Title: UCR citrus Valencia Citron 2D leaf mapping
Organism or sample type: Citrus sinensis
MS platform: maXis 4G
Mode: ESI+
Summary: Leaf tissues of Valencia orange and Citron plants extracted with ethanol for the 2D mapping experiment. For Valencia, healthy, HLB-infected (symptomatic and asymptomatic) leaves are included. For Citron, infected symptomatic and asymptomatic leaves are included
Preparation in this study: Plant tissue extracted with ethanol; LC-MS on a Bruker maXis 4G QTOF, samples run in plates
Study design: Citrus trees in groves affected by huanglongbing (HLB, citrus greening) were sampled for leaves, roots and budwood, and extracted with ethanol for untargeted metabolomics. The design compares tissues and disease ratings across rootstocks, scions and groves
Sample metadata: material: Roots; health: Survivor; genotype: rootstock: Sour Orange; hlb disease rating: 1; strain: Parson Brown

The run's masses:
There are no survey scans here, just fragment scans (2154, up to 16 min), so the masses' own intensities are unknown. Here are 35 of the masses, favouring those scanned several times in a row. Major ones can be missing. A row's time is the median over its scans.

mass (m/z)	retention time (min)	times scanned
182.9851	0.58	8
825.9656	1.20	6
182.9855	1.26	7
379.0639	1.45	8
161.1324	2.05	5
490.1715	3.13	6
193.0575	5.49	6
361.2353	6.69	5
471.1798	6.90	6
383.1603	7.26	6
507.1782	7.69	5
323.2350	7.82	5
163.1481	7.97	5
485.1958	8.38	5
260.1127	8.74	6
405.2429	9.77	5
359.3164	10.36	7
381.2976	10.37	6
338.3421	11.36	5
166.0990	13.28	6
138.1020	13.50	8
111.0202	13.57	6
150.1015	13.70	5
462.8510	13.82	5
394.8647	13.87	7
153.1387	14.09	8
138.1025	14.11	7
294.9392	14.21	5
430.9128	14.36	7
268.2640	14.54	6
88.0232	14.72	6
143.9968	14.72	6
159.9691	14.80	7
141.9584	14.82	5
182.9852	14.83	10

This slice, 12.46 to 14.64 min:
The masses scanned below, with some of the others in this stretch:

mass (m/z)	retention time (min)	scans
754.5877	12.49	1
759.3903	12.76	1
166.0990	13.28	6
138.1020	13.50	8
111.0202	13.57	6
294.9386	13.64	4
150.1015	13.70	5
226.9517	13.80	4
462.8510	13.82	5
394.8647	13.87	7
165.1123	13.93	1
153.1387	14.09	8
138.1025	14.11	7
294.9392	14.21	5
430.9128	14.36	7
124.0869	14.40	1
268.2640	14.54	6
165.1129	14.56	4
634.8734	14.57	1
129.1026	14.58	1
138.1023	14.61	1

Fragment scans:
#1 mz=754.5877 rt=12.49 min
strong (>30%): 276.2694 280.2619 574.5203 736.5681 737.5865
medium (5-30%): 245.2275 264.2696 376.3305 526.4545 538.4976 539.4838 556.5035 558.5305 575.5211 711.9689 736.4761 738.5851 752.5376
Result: Tentatively the lipid HexCer 37:3;O3 (C43H79NO9, [M+H]+).
Annotated peaks:
  m/z 245.2275 C18H29+
  m/z 264.2696 C18H34N+
  m/z 276.2694 C19H34N+
  m/z 280.2619 C18H34NO+
  m/z 574.5203 C37H68NO3+
  m/z 736.5681 C43H78NO8+ (loss of H2O)

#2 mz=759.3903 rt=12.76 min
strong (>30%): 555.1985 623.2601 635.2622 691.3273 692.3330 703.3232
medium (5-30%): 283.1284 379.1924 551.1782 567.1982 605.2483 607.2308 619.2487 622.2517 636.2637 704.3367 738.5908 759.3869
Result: Ion C48H55O8+, likely [M+H]+ of C48H54O8; structure open.
Annotated peaks:
  m/z 379.1924 C24H27O4+
  m/z 555.1985 C33H31O8+
  m/z 567.1982 C34H31O8+
  m/z 605.2483 C38H37O7+
  m/z 607.2308 C37H35O8+
  m/z 623.2601 C38H39O8+
  m/z 635.2622 C39H39O8+
  m/z 691.3273 C43H47O8+ (loss of C5H8)
  m/z 703.3232 C44H47O8+ (loss of C4H8)
  m/z 759.3869 C48H55O8+ (precursor)

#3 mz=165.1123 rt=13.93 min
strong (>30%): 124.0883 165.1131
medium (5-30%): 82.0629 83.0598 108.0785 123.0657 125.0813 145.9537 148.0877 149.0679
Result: The ion is C8H13N4+.
Annotated peaks:
  m/z 83.0598 C4H7N2+ (loss of C4H6N2)
  m/z 123.0657 C5H7N4+ (loss of C3H6)
  m/z 124.0883 C6H10N3+ (loss of C2H3N)
  m/z 125.0813 C5H9N4+ (loss of C3H4)
  m/z 148.0877 C8H10N3+ (loss of NH3)
  m/z 165.1131 C8H13N4+ (precursor)

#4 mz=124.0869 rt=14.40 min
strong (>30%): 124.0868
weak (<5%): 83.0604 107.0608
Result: The ion is C6H10N3+.
Annotated peaks:
  m/z 83.0604 C4H7N2+ (loss of C2H3N)
  m/z 107.0608 C6H7N2+ (loss of NH3)
  m/z 124.0868 C6H10N3+ (precursor)

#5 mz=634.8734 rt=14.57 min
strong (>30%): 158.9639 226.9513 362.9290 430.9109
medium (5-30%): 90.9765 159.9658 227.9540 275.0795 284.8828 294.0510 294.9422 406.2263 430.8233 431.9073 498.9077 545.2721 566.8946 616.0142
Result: Likely salt cluster ion.

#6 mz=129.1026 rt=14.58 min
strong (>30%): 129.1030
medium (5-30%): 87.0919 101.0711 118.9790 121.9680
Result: Ion C6H13N2O+, likely [M+H]+ of C6H12N2O; structure open.
Candidates for C6H12N2O [M+H]+, with the chance of each:
  1-Acetylpiperazine, CC(=O)N1CCNCC1, p=17%
  N-[2-(aziridin-1-yl)ethyl]acetamide, CC(=O)NCCN1CC1, p=4%
  2-ethyl-1-methylpyrazolidin-3-one, CCN1C(=O)CCN1C, p=3%
  other, p=76%
Annotated peaks:
  m/z 87.0919 C4H11N2+ (loss of C2H2O)
  m/z 101.0711 C4H9N2O+ (loss of C2H4)
  m/z 129.1030 C6H13N2O+ (precursor)

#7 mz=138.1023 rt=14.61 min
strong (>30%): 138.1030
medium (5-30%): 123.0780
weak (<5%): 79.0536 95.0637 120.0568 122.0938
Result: Ion C7H12N3+, likely [M+H]+ of C7H11N3; structure open.
Candidates for C7H11N3 [M+H]+, with the chance of each:
  2,4,6-triaminotoluene, Cc1c(N)cc(N)cc1N, p=37%
  other, p=63%
Annotated peaks:
  m/z 79.0536 C6H7+ (loss of CH5N3)
  m/z 138.1030 C7H12N3+ (precursor)

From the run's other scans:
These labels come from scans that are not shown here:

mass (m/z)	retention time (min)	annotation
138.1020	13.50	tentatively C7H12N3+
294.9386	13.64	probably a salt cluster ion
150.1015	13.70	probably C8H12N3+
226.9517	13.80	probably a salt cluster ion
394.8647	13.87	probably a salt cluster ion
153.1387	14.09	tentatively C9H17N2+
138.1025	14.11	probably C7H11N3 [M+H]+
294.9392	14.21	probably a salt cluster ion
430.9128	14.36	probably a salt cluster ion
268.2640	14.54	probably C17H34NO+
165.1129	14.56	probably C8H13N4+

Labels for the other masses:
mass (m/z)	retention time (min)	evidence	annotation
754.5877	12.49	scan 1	tentatively HexCer 37:3;O3, C43H79NO9 [M+H]+
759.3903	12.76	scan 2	probably C48H54O8 [M+H]+
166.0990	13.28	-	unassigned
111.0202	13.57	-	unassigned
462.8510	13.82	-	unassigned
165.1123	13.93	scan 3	C8H13N4+
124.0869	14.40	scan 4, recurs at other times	C6H10N3+ (perhaps background, or a peak's tail)
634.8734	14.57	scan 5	probably a salt cluster ion
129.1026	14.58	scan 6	probably C6H12N2O [M+H]+
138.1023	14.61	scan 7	probably C7H11N3 [M+H]+